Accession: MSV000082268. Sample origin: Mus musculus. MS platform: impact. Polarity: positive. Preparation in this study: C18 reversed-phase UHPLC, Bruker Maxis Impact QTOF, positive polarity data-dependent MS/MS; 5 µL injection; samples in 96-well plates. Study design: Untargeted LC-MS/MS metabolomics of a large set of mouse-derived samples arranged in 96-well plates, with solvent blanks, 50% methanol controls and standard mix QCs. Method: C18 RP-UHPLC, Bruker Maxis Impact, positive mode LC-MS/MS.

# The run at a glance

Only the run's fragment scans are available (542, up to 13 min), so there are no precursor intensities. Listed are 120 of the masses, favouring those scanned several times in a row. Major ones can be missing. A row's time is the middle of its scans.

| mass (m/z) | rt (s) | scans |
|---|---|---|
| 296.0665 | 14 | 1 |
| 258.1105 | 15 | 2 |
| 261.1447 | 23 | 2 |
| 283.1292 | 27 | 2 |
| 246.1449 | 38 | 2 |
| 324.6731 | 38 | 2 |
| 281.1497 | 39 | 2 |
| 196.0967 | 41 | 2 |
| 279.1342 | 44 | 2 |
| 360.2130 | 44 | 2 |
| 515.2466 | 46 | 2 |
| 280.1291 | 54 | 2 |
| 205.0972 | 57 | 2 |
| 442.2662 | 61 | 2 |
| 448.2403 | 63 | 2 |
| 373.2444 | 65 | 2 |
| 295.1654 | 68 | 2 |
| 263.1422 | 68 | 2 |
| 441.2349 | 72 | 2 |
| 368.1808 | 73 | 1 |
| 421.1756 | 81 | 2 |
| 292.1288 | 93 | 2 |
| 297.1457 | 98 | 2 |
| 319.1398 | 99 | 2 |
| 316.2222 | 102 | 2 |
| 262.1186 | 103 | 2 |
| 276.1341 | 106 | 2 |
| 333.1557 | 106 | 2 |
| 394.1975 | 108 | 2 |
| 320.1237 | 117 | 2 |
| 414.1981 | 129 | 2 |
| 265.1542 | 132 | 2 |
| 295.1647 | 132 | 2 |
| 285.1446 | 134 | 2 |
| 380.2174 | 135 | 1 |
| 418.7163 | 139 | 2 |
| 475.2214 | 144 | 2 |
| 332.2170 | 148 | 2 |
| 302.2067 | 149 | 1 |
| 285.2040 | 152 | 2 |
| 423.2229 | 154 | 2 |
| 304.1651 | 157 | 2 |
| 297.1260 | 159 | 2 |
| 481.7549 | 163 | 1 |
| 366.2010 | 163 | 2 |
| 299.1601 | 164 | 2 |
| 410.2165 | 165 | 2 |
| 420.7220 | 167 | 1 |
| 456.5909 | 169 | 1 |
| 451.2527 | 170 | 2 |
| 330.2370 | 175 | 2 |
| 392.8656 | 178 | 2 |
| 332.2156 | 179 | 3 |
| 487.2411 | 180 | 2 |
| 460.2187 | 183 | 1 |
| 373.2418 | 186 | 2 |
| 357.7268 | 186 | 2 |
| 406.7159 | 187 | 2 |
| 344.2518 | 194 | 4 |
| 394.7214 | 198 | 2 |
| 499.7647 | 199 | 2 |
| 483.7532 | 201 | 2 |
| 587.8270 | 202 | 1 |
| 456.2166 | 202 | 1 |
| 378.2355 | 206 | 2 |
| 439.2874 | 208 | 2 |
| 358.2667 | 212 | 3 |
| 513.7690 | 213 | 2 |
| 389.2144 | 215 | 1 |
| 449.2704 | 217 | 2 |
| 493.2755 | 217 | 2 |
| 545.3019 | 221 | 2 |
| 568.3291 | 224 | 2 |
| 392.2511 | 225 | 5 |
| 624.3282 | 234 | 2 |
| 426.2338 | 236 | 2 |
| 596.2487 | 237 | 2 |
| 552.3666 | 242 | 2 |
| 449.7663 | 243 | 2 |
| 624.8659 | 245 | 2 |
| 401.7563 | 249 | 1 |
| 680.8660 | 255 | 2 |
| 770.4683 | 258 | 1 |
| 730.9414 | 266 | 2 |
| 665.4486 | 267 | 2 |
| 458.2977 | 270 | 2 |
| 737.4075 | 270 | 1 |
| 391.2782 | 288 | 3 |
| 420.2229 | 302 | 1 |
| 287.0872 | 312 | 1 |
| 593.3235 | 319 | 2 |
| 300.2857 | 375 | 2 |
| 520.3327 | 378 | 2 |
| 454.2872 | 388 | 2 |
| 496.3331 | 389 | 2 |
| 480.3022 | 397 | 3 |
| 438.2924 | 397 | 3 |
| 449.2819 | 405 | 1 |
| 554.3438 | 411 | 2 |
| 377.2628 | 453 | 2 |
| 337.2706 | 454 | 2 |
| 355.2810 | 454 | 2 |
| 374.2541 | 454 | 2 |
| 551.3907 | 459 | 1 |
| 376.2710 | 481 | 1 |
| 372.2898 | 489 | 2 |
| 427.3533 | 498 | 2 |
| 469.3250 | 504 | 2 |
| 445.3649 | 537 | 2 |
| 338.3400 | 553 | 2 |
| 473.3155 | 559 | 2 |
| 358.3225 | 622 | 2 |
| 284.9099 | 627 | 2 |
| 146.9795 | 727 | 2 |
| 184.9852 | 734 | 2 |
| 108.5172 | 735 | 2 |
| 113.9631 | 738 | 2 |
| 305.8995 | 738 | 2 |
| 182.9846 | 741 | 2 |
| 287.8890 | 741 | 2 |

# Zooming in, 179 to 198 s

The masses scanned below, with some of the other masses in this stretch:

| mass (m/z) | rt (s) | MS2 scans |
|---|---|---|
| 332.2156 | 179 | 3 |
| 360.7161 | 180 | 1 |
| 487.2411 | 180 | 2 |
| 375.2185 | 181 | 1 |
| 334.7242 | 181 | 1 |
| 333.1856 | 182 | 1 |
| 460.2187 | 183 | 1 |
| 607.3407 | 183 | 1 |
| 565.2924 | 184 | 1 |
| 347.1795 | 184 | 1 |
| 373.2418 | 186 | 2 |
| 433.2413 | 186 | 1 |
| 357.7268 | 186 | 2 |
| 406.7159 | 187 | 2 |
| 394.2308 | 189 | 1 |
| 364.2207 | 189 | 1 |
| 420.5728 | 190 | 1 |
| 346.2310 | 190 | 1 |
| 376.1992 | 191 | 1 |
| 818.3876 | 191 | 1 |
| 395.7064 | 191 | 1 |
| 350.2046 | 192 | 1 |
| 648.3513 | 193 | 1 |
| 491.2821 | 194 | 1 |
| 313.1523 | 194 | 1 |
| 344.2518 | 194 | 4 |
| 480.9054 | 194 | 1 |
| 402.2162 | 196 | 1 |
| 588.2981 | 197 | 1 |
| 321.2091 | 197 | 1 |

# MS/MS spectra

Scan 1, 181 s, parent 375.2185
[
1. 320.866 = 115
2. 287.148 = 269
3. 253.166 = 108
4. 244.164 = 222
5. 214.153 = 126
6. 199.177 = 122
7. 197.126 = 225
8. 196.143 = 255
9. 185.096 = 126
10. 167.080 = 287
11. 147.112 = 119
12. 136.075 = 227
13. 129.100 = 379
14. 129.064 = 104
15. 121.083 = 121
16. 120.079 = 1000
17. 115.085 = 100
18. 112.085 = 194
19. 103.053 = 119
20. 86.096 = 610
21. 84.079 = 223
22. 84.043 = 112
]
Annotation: Small ions: 115.085 C5H11N2O+, 86.096 C5H12N+, 84.079 C5H10N+.

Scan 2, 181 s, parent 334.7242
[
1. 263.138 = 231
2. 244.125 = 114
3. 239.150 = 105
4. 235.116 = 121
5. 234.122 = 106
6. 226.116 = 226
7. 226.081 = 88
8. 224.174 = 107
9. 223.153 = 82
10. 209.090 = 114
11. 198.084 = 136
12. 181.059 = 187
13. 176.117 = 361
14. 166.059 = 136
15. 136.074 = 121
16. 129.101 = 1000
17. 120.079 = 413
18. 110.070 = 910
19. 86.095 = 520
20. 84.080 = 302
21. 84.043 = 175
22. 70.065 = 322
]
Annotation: Small ions: 86.095 C5H12N+, 84.080 C5H10N+, 70.065 C4H8N+.

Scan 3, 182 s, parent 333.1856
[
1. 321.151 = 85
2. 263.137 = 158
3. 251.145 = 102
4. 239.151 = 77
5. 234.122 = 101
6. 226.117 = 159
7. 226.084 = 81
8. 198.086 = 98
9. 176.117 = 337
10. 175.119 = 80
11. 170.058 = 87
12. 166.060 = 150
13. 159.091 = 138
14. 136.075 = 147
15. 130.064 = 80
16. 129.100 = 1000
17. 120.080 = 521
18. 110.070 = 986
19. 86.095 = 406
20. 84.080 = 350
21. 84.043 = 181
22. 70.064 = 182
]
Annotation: Small ions: 86.095 C5H12N+, 84.080 C5H10N+, 70.064 C4H8N+.

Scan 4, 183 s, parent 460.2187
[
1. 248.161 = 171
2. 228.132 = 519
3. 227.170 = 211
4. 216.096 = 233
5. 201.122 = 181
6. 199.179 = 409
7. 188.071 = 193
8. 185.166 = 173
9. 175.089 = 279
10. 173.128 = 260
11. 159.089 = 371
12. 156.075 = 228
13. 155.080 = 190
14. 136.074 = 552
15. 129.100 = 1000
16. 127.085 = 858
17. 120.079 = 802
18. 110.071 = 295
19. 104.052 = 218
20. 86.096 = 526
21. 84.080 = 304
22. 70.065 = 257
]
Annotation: Tentatively Dicoumaroyl Spermidine, O=C(C=Cc1ccc(O)cc1)NCCCCNCCCNC(=O)C=Cc1ccc(O)cc1 (C25H31N3O4, [M+Na]+). This ion alone may not settle the call.
Peak assignments:
- 70.065: C4H8N+
- 84.080: C5H10N+
- 86.096: C5H12N+
- 110.071: C5H8N3+
- 127.085: C6H11N2O+
- 136.074: C8H10NO+
- 155.080: C7H11N2O2+
- 156.075: C6H10N3O2+
- 159.089: C8H12N2Na+
- 188.071: C11H10NO2+
- 199.179: C11H23N2O+

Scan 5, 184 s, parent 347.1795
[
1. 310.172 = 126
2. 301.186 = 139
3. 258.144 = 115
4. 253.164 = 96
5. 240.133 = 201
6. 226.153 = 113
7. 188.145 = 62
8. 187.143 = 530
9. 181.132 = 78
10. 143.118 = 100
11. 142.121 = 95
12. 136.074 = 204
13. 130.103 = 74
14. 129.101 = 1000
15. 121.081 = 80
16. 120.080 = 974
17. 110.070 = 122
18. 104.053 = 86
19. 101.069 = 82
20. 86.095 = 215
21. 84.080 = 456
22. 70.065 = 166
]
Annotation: Small ions: 101.069 C4H9N2O+, 86.095 C5H12N+, 84.080 C5H10N+, 70.065 C4H8N+. Formula candidates: C15H27N2O7+, score 0.09.

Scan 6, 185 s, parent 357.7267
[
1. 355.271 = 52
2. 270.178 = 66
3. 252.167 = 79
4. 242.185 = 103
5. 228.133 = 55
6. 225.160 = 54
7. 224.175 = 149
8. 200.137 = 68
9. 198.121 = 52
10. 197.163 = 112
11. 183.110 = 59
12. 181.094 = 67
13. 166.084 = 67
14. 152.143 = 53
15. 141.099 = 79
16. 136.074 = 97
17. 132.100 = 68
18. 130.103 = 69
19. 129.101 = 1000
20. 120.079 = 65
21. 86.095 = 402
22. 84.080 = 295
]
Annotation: Small ions: 152.143 C10H18N+, 86.095 C5H12N+, 84.080 C5H10N+.

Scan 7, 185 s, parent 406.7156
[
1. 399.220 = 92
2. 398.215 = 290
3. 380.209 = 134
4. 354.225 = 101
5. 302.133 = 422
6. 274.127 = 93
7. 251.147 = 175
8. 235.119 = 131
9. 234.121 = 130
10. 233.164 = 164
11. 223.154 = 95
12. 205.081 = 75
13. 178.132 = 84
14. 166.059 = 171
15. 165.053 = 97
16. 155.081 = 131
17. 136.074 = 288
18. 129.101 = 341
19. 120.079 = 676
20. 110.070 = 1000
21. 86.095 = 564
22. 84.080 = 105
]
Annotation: Small ions: 86.095 C5H12N+, 84.080 C5H10N+.

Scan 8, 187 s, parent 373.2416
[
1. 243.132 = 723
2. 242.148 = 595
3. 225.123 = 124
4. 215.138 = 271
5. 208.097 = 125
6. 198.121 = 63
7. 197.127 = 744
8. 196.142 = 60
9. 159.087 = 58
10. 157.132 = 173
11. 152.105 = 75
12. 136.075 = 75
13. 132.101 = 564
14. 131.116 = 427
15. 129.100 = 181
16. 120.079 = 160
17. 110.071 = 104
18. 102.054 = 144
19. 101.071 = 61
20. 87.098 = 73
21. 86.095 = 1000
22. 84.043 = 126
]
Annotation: [M+H]+ of C17H32N4O5; a weak lead is Gln-Leu-Ile, CCC(C)C(NC(=O)C(CC(C)C)NC(=O)C(N)CCC(N)=O)C(=O)O or something close to it.
Peak assignments:
- 84.043: C4H6NO+
- 86.095: C5H12N+
- 101.071: C4H9N2O+
- 102.054: C4H8NO2+
- 110.071: C5H8N3+
- 131.116: C6H15N2O+
- 132.101: C6H14NO2+
- 136.075: C8H10NO+
- 157.132: C8H17N2O+
- 159.087: C5H11N4O2+
- 196.142: C10H18N3O+
- 197.127: C10H17N2O2+
- 198.121: C9H16N3O2+
- 215.138: C10H19N2O3+
- 225.123: C11H17N2O3+
- 242.148: C11H20N3O3+
- 243.132: C11H19N2O4+

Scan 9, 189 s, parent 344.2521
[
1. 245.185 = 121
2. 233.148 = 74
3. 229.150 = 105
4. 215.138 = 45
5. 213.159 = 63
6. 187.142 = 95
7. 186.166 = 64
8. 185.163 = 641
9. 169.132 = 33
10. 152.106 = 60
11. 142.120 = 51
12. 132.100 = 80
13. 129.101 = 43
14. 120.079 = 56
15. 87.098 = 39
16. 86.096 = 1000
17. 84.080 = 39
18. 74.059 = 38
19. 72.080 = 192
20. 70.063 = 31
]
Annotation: Ion C17H34N3O4+, likely [M+H]+ of C17H33N3O4; structure open. Class: Polypeptides.
Peak assignments:
- 72.080: C4H10N+
- 86.096: C5H12N+
- 132.100: C6H14NO2+
- 152.106: C9H14NO+
- 185.163: C10H21N2O+
- 187.142: C9H19N2O2+
- 213.159: C11H21N2O2+
- 215.138: C10H19N2O3+
- 233.148: C10H21N2O4+
- 245.185: C12H25N2O3+ (C5H9NO lost)
Chance of each structure for C17H33N3O4 [M+H]+:
- Val-Ile-Ile, CCC(C)C(NC(=O)C(NC(=O)C(N)C(C)C)C(C)CC)C(=O)O: 0.06
- Val-Ile-Leu, CCC(C)C(NC(=O)C(N)C(C)C)C(=O)NC(CC(C)C)C(=O)O: 0.04
- Val-Leu-Ile, CCC(C)C(NC(=O)C(CC(C)C)NC(=O)C(N)C(C)C)C(=O)O: 0.03
- something else: 0.87

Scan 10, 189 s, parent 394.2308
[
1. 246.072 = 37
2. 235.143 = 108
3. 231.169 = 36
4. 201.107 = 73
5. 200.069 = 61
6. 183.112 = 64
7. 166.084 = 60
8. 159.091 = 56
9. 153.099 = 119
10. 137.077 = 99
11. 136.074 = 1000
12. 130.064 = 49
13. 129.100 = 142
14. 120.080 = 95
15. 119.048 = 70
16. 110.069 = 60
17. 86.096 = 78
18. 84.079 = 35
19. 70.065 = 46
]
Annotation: Ion C20H32N3O5+, likely [M+H]+ of C20H31N3O5; structure open.
Peak assignments:
- 70.065: C4H8N+
- 86.096: C5H12N+
- 119.048: C8H7O+
- 130.064: C9H8N+
- 136.074: C8H10NO+
- 159.091: C10H11N2+
- 183.112: C9H15N2O2+
- 200.069: C12H10NO2+
- 235.143: C13H19N2O2+
Chance of each structure for C20H31N3O5 [M+H]+:
- Tyr-Val-Leu, CC(C)CC(NC(=O)C(NC(=O)C(N)Cc1ccc(O)cc1)C(C)C)C(=O)O: 0.11
- Tyr-Val-Ile, CCC(C)C(NC(=O)C(NC(=O)C(N)Cc1ccc(O)cc1)C(C)C)C(=O)O: 0.06
- Tyr-Leu-Val, CC(C)CC(NC(=O)C(N)Cc1ccc(O)cc1)C(=O)NC(C(=O)O)C(C)C: 0.04
- something else: 0.79

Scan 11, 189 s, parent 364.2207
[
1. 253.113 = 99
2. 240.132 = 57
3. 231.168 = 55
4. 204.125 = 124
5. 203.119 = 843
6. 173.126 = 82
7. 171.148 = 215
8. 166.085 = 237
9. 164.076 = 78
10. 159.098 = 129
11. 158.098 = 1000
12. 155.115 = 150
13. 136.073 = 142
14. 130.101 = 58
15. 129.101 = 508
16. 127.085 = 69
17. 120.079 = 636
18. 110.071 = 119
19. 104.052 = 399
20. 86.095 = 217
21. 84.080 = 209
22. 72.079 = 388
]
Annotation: Ion C17H31N3NaO4+, likely [M+Na]+ of C17H31N3O4; structure open. This ion alone may not settle the call.
Peak assignments:
- 72.079: C4H10N+
- 84.080: C5H10N+
- 86.095: C5H12N+
- 110.071: C5H8N3+
- 136.073: C6H11NNaO+
- 155.115: C6H16N2NaO+
- 166.085: C9H12NO2+
- 171.148: C9H19N2O+
- 231.168: C11H23N2O3+
- 253.113: C10H18N2NaO4+

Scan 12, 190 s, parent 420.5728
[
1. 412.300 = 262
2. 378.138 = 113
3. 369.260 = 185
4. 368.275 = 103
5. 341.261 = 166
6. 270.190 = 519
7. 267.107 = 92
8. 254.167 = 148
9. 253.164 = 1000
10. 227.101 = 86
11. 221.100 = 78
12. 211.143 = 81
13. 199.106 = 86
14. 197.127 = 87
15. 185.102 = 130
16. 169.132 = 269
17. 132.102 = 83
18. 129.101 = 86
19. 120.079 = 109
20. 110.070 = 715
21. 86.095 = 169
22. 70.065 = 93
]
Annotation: Small ions: 86.095 C5H12N+, 70.065 C4H8N+.

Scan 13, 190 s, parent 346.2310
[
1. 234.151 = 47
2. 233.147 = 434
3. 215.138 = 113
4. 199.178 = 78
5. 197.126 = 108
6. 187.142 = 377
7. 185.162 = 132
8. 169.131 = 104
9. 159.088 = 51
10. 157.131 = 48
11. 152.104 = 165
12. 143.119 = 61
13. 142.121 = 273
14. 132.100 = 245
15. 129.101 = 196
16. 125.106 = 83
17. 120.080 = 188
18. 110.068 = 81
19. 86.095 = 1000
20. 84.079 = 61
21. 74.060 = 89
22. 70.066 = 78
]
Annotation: [M+H]+ of C16H31N3O5; a weak lead is Thr-Leu-Ile, CCC(C)C(NC(=O)C(CC(C)C)NC(=O)C(N)C(C)O)C(=O)O or something close to it. Class: Polypeptides.
Peak assignments:
- 70.066: C4H8N+
- 74.060: C3H8NO+
- 84.079: C5H10N+
- 86.095: C5H12N+
- 125.106: C7H13N2+
- 132.100: C6H14NO2+
- 142.121: C8H16NO+
- 185.162: C10H21N2O+
- 187.142: C9H19N2O2+
- 197.126: C10H17N2O2+
- 199.178: C11H23N2O+
- 215.138: C10H19N2O3+
- 233.147: C10H21N2O4+

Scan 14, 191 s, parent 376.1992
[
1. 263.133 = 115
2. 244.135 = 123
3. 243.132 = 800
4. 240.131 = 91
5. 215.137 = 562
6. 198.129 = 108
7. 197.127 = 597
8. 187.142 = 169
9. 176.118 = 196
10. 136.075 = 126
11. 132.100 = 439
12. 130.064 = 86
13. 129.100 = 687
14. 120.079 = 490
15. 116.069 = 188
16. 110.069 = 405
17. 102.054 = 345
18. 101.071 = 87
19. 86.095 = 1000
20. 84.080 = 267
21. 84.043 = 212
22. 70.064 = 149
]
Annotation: Small ions: 116.069 C5H10NO2+, 102.054 C4H8NO2+, 101.071 C4H9N2O+, 86.095 C5H12N+, 84.080 C5H10N+, 70.064 C4H8N+.

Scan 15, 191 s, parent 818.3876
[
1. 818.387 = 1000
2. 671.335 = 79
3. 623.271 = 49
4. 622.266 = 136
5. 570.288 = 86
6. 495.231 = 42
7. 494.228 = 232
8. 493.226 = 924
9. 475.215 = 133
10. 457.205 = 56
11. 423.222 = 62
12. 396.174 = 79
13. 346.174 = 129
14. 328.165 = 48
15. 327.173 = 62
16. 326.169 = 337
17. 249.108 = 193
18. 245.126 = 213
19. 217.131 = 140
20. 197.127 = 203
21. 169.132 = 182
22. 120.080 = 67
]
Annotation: Ion C38H56N7O13+, likely [M+H]+ of C38H55N7O13; structure open.
Peak assignments:
- 169.132: C9H17N2O+
- 197.127: C10H17N2O2+
- 217.131: C13H17N2O+
- 245.126: C14H17N2O2+
- 328.165: C18H22N3O3+
- 818.387: precursor
Chance of each structure for C38H55N7O13 [M+H]+:
- CC(C)C(NC(=O)C1CCCN1)C(=O)NC(CCC(=O)O)C(=O)N1CCCC1C(=O)NC(Cc1ccccc1)C(=O)NC(C(=O)NC(CCC(=O)O)C(=O)O)C(C)O (in silico): 0.19
- something else: 0.81

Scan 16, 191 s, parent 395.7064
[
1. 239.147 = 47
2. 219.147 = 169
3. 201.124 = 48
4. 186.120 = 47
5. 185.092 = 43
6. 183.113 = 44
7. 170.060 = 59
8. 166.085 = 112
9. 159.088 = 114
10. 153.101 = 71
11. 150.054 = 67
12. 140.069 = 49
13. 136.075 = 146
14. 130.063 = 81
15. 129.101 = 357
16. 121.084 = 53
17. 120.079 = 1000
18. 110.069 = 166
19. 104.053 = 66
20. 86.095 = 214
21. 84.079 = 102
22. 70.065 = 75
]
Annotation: Small ions: 86.095 C5H12N+, 84.079 C5H10N+, 70.065 C4H8N+.

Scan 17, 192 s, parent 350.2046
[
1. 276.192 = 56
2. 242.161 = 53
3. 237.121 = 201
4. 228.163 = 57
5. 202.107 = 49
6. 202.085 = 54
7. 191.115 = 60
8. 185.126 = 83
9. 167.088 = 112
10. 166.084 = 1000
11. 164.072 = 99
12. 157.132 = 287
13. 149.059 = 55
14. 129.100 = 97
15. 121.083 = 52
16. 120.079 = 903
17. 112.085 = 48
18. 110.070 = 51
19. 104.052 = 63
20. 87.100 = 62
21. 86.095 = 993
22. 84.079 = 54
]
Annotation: [M+H]+ of C18H27N3O4; a weak lead is Ile-Ala-Phe, CCC(C)C(N)C(=O)NC(C)C(=O)NC(Cc1ccccc1)C(=O)O or something close to it. Class: Polypeptides.
Peak assignments:
- 84.079: C5H10N+
- 86.095: C5H12N+
- 110.070: C5H8N3+
- 112.085: C5H10N3+
- 149.059: C9H9O2+
- 157.132: C8H17N2O+
- 166.084: C9H12NO2+
- 185.126: C9H17N2O2+
- 191.115: C11H15N2O+
- 202.085: C12H12NO2+
- 202.107: C9H16NO4+
- 237.121: C12H17N2O3+

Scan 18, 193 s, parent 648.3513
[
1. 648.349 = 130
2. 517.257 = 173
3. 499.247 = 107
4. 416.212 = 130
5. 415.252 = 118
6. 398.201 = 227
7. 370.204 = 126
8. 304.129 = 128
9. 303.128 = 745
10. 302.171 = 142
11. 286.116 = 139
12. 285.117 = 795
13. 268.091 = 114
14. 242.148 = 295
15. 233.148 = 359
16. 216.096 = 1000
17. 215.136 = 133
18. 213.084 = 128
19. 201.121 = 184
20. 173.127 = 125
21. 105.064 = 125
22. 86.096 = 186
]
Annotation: Ion C27H50N7O11+, likely [M+H]+ of C27H49N7O11; structure open. A better scan would help confirm this.
Peak assignments:
- 86.096: C5H12N+
- 105.064: C3H9N2O2+
- 173.127: C8H17N2O2+
- 201.121: C9H17N2O3+
- 242.148: C11H20N3O3+
- 286.116: C15H16N3O3+
- 648.349: precursor

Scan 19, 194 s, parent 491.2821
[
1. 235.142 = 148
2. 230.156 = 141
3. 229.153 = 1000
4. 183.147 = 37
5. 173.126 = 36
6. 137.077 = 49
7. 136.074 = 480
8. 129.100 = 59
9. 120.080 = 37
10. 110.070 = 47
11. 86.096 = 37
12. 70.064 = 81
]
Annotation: Best ion formula, uncertain: C25H39N4O6+.
Peak assignments:
- 70.064: C4H8N+
- 110.070: C5H8N3+
- 136.074: C8H10NO+
- 229.153: C11H21N2O3+
- 235.142: C13H19N2O2+

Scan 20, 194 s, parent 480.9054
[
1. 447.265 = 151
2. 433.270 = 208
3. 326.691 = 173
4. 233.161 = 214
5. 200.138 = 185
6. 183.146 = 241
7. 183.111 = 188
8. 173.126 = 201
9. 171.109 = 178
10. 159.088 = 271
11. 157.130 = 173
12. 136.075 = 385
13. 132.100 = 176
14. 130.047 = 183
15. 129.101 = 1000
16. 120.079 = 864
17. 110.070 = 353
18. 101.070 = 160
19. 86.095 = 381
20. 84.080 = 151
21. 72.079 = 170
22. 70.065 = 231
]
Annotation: Small ions: 101.070 C4H9N2O+, 86.095 C5H12N+, 84.080 C5H10N+, 72.079 C4H10N+, 70.065 C4H8N+.

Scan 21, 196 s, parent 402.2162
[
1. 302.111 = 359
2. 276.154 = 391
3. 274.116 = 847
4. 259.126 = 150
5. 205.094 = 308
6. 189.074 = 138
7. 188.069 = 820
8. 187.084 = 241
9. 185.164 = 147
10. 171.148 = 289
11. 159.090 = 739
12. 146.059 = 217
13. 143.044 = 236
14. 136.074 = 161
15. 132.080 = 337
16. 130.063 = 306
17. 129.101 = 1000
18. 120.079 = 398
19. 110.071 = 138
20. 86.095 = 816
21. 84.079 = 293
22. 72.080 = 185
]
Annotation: Small ions: 86.095 C5H12N+, 84.079 C5H10N+, 72.080 C4H10N+.

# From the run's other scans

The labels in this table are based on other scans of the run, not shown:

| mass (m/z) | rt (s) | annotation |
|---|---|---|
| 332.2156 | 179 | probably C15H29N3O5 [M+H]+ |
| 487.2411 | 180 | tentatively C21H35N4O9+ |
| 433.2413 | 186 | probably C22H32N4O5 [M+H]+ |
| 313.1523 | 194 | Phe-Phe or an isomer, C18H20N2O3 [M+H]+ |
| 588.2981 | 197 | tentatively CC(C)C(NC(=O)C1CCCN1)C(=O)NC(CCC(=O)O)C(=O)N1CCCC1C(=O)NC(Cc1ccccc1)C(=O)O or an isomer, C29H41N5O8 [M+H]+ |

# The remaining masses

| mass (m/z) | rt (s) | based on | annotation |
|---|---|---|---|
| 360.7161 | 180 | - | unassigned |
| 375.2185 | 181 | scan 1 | unassigned |
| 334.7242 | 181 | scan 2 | unassigned |
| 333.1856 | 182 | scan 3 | unassigned |
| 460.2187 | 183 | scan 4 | tentatively Dicoumaroyl Spermidine, C25H31N3O4 [M+Na]+ |
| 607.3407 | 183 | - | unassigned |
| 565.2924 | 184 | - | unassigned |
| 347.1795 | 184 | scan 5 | unassigned |
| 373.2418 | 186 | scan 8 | tentatively Gln-Leu-Ile or an isomer, C17H32N4O5 [M+H]+ |
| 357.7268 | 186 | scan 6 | unassigned |
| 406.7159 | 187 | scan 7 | unassigned |
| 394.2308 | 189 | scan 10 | probably C20H31N3O5 [M+H]+ |
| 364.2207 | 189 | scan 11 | probably C17H31N3O4 [M+Na]+ |
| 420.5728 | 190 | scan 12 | unassigned |
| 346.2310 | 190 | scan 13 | tentatively Thr-Leu-Ile or an isomer, C16H31N3O5 [M+H]+ |
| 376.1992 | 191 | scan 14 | unassigned |
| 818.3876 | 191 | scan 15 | probably C38H55N7O13 [M+H]+ |
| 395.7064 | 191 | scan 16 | unassigned |
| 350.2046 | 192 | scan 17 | tentatively Ile-Ala-Phe or an isomer, C18H27N3O4 [M+H]+ |
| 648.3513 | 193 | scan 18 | probably C27H49N7O11 [M+H]+ |
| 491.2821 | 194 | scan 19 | tentatively C25H39N4O6+ |
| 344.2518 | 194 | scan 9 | probably C17H33N3O4 [M+H]+ |
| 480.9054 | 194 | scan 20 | unassigned |
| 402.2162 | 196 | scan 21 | unassigned |
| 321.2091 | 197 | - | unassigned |